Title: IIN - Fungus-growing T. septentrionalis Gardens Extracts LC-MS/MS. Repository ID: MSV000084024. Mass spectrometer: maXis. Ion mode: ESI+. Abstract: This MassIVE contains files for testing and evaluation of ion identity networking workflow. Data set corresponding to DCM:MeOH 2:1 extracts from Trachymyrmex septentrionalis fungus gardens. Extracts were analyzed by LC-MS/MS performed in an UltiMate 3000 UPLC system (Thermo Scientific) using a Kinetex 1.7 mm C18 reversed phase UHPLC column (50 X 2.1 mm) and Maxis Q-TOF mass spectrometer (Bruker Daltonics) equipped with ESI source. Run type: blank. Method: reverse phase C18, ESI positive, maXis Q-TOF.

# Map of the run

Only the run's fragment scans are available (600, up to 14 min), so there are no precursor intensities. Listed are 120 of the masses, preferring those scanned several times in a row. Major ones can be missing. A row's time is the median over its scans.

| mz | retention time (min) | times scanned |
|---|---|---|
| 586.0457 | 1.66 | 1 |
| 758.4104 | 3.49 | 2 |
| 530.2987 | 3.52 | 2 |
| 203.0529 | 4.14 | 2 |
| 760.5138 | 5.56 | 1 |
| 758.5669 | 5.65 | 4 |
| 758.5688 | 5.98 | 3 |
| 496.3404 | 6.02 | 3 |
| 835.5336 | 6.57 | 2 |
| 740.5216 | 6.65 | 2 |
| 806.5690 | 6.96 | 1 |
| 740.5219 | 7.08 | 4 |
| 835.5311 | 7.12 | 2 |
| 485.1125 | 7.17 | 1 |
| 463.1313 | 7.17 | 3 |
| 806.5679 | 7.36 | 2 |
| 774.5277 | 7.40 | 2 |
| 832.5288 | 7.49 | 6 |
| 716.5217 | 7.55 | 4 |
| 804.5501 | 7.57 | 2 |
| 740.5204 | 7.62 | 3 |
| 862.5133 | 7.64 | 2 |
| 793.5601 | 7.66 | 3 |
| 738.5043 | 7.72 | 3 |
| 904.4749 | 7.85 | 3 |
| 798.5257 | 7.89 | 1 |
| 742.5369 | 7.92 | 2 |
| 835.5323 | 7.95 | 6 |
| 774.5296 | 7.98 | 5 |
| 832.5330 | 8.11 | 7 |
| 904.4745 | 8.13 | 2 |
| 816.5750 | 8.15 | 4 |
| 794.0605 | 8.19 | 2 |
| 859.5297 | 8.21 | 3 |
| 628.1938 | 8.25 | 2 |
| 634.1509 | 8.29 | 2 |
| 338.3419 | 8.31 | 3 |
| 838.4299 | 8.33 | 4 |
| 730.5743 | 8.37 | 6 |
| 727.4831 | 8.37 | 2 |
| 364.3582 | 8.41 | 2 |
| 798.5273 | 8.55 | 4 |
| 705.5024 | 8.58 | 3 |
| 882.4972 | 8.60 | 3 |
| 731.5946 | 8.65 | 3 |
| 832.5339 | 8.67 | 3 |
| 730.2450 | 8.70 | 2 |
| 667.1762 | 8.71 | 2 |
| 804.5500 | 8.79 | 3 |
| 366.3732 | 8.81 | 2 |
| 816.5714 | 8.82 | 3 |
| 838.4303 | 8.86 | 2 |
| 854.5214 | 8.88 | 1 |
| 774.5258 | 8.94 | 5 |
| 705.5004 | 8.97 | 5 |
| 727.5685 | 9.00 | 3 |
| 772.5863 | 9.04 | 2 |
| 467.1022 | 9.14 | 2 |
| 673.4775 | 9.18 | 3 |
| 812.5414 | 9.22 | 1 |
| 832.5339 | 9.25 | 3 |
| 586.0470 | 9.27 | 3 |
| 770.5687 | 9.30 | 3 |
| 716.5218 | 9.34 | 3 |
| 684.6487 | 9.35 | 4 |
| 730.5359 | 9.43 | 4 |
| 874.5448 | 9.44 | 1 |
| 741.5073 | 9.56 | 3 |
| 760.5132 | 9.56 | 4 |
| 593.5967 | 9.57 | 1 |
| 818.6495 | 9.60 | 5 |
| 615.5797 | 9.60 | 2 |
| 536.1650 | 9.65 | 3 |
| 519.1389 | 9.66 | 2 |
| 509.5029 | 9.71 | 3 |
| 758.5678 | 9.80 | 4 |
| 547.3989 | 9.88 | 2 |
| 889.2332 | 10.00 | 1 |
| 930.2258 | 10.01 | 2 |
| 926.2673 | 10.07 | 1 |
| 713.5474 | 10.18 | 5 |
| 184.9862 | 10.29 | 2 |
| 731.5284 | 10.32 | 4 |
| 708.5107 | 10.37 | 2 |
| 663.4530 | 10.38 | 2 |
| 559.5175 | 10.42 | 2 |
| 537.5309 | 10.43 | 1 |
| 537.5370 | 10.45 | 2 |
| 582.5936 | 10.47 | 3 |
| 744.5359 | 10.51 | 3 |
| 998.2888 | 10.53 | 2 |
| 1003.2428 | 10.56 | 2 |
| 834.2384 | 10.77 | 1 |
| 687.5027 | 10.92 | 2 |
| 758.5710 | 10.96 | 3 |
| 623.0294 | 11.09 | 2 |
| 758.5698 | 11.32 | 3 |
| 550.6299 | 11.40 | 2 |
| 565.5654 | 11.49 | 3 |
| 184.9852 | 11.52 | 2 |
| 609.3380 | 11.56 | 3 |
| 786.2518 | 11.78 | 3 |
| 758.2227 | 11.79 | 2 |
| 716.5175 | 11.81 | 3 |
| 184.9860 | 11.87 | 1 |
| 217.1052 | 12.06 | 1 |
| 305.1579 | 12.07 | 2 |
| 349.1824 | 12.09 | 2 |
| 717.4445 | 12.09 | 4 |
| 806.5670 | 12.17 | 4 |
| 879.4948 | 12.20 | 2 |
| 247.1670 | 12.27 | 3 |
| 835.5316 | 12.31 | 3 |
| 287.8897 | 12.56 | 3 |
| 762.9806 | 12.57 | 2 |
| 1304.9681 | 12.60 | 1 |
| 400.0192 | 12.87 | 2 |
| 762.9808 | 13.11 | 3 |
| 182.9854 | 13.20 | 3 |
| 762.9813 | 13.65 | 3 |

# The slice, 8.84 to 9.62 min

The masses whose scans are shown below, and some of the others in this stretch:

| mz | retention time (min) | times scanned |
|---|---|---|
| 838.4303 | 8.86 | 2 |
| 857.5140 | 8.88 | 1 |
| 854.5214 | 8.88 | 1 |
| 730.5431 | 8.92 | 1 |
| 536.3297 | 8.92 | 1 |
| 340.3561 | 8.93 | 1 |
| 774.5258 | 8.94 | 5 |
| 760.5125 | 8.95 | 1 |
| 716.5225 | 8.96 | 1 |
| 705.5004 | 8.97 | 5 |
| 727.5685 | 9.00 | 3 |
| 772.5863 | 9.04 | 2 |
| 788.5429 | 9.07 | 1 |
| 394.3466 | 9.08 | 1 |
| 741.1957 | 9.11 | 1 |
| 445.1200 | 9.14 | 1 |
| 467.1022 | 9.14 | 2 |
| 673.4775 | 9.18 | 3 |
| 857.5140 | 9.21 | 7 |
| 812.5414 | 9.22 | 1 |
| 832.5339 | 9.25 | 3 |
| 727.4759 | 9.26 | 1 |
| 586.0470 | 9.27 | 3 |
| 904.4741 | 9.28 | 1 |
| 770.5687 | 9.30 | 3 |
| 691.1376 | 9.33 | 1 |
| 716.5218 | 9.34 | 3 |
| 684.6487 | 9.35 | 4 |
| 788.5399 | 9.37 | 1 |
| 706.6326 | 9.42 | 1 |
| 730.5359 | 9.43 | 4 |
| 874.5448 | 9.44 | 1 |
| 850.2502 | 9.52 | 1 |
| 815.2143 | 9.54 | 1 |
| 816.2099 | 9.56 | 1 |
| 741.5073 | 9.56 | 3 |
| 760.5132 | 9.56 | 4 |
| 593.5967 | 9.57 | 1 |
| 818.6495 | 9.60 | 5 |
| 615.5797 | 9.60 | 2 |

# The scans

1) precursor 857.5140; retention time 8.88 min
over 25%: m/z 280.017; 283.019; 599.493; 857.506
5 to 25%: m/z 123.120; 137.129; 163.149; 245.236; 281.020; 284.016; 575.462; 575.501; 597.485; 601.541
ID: Likely the lipid PI 34:2 (C43H79O13P, [M+Na]+). Estimated probability 0.74.
Peak assignments:
  163.149 = C12H19+
  857.506 = precursor

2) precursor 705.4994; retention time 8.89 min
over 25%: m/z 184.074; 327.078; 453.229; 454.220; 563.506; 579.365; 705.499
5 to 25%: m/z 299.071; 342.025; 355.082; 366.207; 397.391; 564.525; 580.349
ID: No formula scored well. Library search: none.

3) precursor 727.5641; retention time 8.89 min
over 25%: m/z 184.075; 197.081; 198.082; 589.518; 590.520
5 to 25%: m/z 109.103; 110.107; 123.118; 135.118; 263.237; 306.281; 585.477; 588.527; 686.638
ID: Fragments with one fitting formula: 135.118 C10H15+. No formula scored well. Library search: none.

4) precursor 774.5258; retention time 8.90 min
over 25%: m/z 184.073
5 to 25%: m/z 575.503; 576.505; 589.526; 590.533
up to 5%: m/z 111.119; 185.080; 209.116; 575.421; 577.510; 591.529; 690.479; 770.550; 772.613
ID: Likely formula C41H76NO10P ([M+H]+, ion C41H77NO10P+). Estimated probability 0.91.
Peak assignments:
  184.073 = C5H15NO4P+
  575.503 = C37H67O4+
  590.533 = C34H72NO6+

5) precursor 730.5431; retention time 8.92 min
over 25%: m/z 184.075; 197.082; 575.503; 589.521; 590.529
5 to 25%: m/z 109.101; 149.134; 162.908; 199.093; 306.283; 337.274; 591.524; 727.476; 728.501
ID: Ion formula C40H77NO8P+; adduct and structure open. Estimated probability 0.95. Class: Glycerophospholipids. This scan alone may not settle the call.
Peak assignments:
  109.101 = C8H13+
  184.075 = C12H10NO+
  197.082 = C10H13O4+
  337.274 = C21H37O3+
  575.503 = C37H67O4+
  589.521 = C38H69O4+
  590.529 = C34H73NO4P+

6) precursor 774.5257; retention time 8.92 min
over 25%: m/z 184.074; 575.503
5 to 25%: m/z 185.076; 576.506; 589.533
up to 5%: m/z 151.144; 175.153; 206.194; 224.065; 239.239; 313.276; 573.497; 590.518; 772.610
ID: Likely formula C41H76NO10P ([M+H]+, ion C41H77NO10P+). Estimated probability 0.74. Class: Glycerophospholipids.
Peak assignments:
  239.239 = C16H31O+
  575.503 = C37H67O4+
  589.533 = C35H74O4P+
Ranked candidates for C41H76NO10P [M+H]+:
  CCCCCC=CCC=CCCCCCCCC(=O)OC(COC(=O)CCCCCCCCCCCCCCC)COP(=O)(O)OCCNCC(=O)O: 0.13
  not listed: 0.87

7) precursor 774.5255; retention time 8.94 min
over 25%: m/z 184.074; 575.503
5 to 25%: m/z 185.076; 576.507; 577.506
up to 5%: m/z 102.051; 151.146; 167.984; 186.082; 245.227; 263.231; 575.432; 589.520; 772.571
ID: Likely the lipid PS 35:2 (C41H76NO10P, [M+H]+). Estimated probability 0.89.
Peak assignments:
  184.074 = C5H15NO4P+
  575.503 = C37H67O4+
  576.507 = C33H71NO4P+
  589.520 = C38H69O4+

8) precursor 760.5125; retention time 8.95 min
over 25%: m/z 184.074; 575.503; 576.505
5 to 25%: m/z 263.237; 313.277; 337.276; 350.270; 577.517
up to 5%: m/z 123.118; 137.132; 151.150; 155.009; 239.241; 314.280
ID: Level 3: PS 34:2 | C40H74NO10P | [M+H]+.
Peak assignments:
  263.237 = C18H31O+
  350.270 = C21H36NO3+
  575.503 = C37H67O4+
  577.517 = C37H69O4+

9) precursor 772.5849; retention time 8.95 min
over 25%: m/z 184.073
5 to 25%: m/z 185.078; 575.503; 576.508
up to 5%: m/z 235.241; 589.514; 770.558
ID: Ion formula C43H83NO8P+; adduct and structure open. Estimated probability 0.99. Class: Glycerophospholipids.
Peak assignments:
  184.073 = C5H15NO4P+
  575.503 = C37H67O4+
  576.508 = C33H71NO4P+

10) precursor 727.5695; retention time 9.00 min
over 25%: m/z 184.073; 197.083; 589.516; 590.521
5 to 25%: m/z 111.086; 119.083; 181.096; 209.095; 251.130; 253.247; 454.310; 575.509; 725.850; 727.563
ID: No formula scored well. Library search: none.

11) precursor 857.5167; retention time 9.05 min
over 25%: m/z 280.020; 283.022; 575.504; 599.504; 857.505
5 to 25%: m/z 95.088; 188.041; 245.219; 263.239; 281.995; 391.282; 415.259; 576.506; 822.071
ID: Likely the lipid PI 34:2 (C43H79O13P, [M+Na]+). Estimated probability 0.74.

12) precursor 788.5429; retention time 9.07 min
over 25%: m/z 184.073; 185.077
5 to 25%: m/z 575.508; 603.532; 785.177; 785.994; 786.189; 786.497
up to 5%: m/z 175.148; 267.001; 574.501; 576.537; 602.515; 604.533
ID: Likely formula C42H78NO10P ([M+H]+, ion C42H79NO10P+). Estimated probability 0.83. Class: Glycerophospholipids.
Peak assignments:
  184.073 = C5H15NO4P+
  602.515 = C38H68NO4+
  603.532 = C39H71O4+

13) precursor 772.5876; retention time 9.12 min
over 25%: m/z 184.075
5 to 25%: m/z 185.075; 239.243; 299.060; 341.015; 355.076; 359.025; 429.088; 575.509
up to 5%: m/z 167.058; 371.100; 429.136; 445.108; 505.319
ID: Best ion formula, uncertain: C43H83NO8P+. Estimated probability 0.74. Class: Glycerophospholipids.

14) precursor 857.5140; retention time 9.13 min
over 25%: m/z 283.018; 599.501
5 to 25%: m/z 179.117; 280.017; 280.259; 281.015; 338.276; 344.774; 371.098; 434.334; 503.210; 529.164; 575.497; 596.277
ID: Likely the lipid PI 34:2 (C43H79O13P, [M+Na]+). Estimated probability 0.74.
Peak assignments:
  283.018 = C6H13NaO9P+

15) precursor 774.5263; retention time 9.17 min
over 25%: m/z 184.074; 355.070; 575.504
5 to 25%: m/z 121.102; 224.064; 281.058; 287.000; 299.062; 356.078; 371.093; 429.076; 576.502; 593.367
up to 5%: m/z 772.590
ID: Likely the lipid PS 35:2 (C41H76NO10P, [M+H]+). Estimated probability 0.74.
Peak assignments:
  121.102 = C9H13+
  184.074 = C5H15NO4P+
  575.504 = C37H67O4+

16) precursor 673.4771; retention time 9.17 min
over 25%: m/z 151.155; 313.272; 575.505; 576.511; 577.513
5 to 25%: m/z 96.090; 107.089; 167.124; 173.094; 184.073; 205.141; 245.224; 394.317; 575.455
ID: Likely formula C37H69O8P ([M+H]+, ion C37H70O8P+). Estimated probability 0.87. Class: Glycerophospholipids.
Peak assignments:
  313.272 = C19H37O3+
  575.505 = C37H67O4+ (loss of H3PO4)

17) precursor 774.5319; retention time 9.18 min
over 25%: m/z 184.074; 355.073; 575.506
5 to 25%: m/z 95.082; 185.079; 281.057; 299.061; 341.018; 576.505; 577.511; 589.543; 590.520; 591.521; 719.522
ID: A weak lead: PS 35:2, C41H76NO10P, [M+H]+. This scan alone may not settle the call. Estimated probability 0.69.
Peak assignments:
  184.074 = C5H15NO4P+
  281.057 = C13H14O5P+
  719.522 = C39H76O9P+ (loss of C2HNO)

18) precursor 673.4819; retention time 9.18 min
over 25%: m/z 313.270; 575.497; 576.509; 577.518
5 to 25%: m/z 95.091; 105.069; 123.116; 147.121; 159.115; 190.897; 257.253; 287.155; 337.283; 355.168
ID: Best ion formula, uncertain: C37H70O8P+. Some main peaks are unassigned, so the spectrum may be mixed.

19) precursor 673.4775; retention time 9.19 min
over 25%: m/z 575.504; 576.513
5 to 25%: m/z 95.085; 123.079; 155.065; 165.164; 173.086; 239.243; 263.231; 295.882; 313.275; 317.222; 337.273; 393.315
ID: Likely formula C37H69O8P ([M+H]+, ion C37H70O8P+). Estimated probability 0.74. Class: Glycerophospholipids.
Peak assignments:
  95.085 = C7H11+
  165.164 = C12H21+
  313.275 = C19H37O3+
  317.222 = C17H34O3P+
  337.273 = C21H37O3+
  393.315 = C21H46O4P+
  575.504 = C37H67O4+ (loss of H3PO4)

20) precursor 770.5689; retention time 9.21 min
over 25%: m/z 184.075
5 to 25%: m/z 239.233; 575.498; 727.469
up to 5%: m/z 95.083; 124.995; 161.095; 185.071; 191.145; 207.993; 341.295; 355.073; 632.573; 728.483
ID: Ion formula C43H81NO8P+; adduct and structure open. Estimated probability 0.99. Class: Glycerophospholipids.
Peak assignments:
  161.095 = C11H13O+
  191.145 = C13H19O+

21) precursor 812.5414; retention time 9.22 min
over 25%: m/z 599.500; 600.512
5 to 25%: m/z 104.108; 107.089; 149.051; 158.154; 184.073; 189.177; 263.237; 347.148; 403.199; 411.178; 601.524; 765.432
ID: A weak lead: PS 38:4, C44H78NO10P, [M+H]+. Estimated probability 0.62.
Peak assignments:
  104.108 = C5H14NO+
  158.154 = C9H20NO+
  184.073 = C5H15NO4P+
  263.237 = C18H31O+
  599.500 = C39H67O4+

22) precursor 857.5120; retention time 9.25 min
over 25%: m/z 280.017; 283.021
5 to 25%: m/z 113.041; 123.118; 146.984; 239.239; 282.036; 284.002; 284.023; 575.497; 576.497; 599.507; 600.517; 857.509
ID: Likely the lipid PI 34:2 (C43H79O13P, [M+Na]+). Estimated probability 0.74.
Peak assignments:
  123.118 = C9H15+
  146.984 = C4H4O4P+
  599.507 = C39H67O4+
  857.509 = precursor

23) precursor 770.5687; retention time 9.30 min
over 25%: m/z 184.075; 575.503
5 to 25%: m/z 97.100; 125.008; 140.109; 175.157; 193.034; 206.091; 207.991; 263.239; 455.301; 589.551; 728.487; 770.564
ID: Best ion formula, uncertain: C43H81NO8P+. Estimated probability 0.81. Class: Glycerophospholipids.
Peak assignments:
  97.100 = C7H13+
  184.075 = C12H10NO+
  263.239 = C18H31O+
  575.503 = C37H67O4+
  770.564 = precursor

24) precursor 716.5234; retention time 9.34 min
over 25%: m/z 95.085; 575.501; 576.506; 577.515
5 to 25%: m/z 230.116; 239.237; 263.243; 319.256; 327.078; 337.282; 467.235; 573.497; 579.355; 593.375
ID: Ion formula C39H75NO8P+; adduct and structure open. Estimated probability 0.98. Class: Glycerophospholipids.
Peak assignments:
  95.085 = C7H11+
  239.237 = C16H31O+
  575.501 = C37H67O4+

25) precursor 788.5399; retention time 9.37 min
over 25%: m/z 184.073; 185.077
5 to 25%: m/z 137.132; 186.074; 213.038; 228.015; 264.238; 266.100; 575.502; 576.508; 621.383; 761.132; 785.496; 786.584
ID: A weak lead: PC 34:3;O2, C42H78NO10P, [M+H]+. Estimated probability 0.57.
Peak assignments:
  137.132 = C10H17+
  184.073 = C5H15NO4P+
  213.038 = C9H9O6+
  228.015 = C8H6NO7+
  575.502 = C37H67O4+

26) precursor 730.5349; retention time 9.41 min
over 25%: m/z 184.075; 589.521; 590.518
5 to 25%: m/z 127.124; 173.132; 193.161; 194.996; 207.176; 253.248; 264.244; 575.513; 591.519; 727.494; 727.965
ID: Ion formula C40H77NO8P+; adduct and structure open. Estimated probability 0.98. Class: Glycerophospholipids.
Peak assignments:
  173.132 = C13H17+
  207.176 = C14H23O+
  575.513 = C34H72O4P+
  589.521 = C38H69O4+

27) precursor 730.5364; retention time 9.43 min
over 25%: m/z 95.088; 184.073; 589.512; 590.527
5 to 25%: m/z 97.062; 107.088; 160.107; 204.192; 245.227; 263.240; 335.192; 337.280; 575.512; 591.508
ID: Ion formula C40H77NO8P+; adduct and structure open. Estimated probability 0.97. Class: Glycerophospholipids.
Peak assignments:
  184.073 = C5H15NO4P+
  245.227 = C18H29+
  590.527 = C34H73NO4P+
  591.508 = C34H72O5P+

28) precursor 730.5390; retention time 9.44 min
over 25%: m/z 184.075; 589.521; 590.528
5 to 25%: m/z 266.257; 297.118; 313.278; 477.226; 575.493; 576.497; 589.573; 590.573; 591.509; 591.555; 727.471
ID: Ion formula C40H77NO8P+; adduct and structure open. Estimated probability 0.91. Class: Glycerophospholipids.
Peak assignments:
  576.497 = C36H66NO4+
  589.521 = C38H69O4+
  590.528 = C34H73NO4P+
  591.509 = C34H72O5P+

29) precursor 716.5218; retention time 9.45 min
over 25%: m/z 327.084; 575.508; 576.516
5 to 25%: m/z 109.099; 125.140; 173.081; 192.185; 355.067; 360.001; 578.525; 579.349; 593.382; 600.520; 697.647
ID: Fragments are those of a phosphatidylethanolamine. Mass fits PE 34:2, C39H74NO8P, as [M+H]+.
Peak assignments:
  173.081 = C8H13O4+
  575.508 = C37H67O4+

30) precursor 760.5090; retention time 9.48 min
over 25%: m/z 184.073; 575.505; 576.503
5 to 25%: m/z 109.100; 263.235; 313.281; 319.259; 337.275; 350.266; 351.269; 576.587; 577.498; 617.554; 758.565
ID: [M+H]+ of PS 34:2, C40H74NO10P (rule-based lipid annotation).
Peak assignments:
  109.100 = C8H13+
  263.235 = C18H31O+
  337.275 = C21H37O3+
  351.269 = C25H35O+
  575.505 = C37H67O4+

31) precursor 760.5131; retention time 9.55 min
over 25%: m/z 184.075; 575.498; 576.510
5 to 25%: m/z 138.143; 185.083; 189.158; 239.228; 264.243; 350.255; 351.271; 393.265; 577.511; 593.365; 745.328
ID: Fragments are those of a phosphatidylserine. Mass fits PS 34:2, C40H74NO10P, as [M+H]+.
Peak assignments:
  350.255 = C17H36NO6+
  351.271 = C18H39O6+
  393.265 = C23H37O5+
  576.510 = C33H71NO4P+

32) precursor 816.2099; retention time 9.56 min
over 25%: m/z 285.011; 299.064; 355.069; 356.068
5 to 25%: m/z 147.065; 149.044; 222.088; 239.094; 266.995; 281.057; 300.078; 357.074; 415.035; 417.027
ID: Likely siloxane background ion. Estimated probability 0.95.

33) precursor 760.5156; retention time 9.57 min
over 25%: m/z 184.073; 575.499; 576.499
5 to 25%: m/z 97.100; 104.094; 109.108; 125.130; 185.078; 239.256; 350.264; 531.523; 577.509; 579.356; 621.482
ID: Fragments are those of a phosphatidylserine. Mass fits PS 34:2, C40H74NO10P, as [M+H]+.
Peak assignments:
  97.100 = C7H13+
  576.499 = C36H66NO4+
  621.482 = C34H70O7P+

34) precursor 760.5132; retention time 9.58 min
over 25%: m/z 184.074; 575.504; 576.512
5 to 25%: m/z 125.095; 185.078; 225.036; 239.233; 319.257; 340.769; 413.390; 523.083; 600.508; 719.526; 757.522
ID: Lipid: PS 34:2 (C40H74NO10P, [M+H]+).
Peak assignments:
  575.504 = C37H67O4+
  576.512 = C33H71NO4P+
  600.508 = C35H71NO4P+

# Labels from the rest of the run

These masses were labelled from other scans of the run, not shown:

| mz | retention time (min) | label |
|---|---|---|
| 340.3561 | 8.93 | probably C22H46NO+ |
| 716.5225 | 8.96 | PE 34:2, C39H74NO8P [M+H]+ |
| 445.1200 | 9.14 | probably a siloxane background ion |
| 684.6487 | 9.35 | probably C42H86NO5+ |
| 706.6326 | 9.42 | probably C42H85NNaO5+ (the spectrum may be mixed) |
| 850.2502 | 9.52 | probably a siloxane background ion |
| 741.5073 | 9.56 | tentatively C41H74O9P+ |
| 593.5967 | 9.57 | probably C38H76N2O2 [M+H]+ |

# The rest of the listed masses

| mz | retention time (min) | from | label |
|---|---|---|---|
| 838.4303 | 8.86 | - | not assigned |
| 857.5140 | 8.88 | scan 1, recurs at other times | likely PI 34:2, C43H79O13P [M+Na]+ (perhaps background, or a peak's tail) |
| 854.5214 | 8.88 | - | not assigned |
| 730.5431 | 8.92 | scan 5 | probably C40H77NO8P+ |
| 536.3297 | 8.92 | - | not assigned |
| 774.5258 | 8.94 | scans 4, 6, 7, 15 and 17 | likely PS 35:2, C41H76NO10P [M+H]+ |
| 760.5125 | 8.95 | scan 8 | PS 34:2, C40H74NO10P [M+H]+ |
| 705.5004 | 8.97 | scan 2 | not assigned |
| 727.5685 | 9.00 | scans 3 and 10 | not assigned |
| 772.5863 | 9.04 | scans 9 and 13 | C43H83NO8P+ |
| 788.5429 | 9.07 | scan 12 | probably C42H78NO10P [M+H]+ |
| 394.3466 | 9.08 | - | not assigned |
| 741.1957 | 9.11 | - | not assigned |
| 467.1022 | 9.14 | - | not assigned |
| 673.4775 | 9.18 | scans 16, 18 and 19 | probably C37H69O8P [M+H]+ |
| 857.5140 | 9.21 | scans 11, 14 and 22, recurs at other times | likely PI 34:2, C43H79O13P [M+Na]+ (perhaps background, or a peak's tail) |
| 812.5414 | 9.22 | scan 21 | tentatively PS 38:4, C44H78NO10P [M+H]+ |
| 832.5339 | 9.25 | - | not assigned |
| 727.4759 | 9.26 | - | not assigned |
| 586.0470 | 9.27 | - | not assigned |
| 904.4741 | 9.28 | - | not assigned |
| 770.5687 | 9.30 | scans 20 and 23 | C43H81NO8P+ |
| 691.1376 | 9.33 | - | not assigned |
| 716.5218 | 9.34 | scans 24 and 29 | PE 34:2, C39H74NO8P [M+H]+ |
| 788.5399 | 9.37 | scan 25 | tentatively PC 34:3;O2, C42H78NO10P [M+H]+ |
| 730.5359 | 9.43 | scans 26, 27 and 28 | C40H77NO8P+ |
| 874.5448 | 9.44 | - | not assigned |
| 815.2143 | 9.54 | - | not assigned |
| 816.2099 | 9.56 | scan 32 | probably a siloxane background ion |
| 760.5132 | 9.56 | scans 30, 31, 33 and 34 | PS 34:2, C40H74NO10P [M+H]+ |
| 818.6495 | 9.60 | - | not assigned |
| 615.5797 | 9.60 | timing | probably [M+Na]+ of the molecule that gives 593.5967 (C38H76N2O2) |

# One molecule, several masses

- At 9.57 min, 2 masses probably come from one molecule, C38H76N2O2: 593.5967 [M+H]+ and 615.5797 [M+Na]+.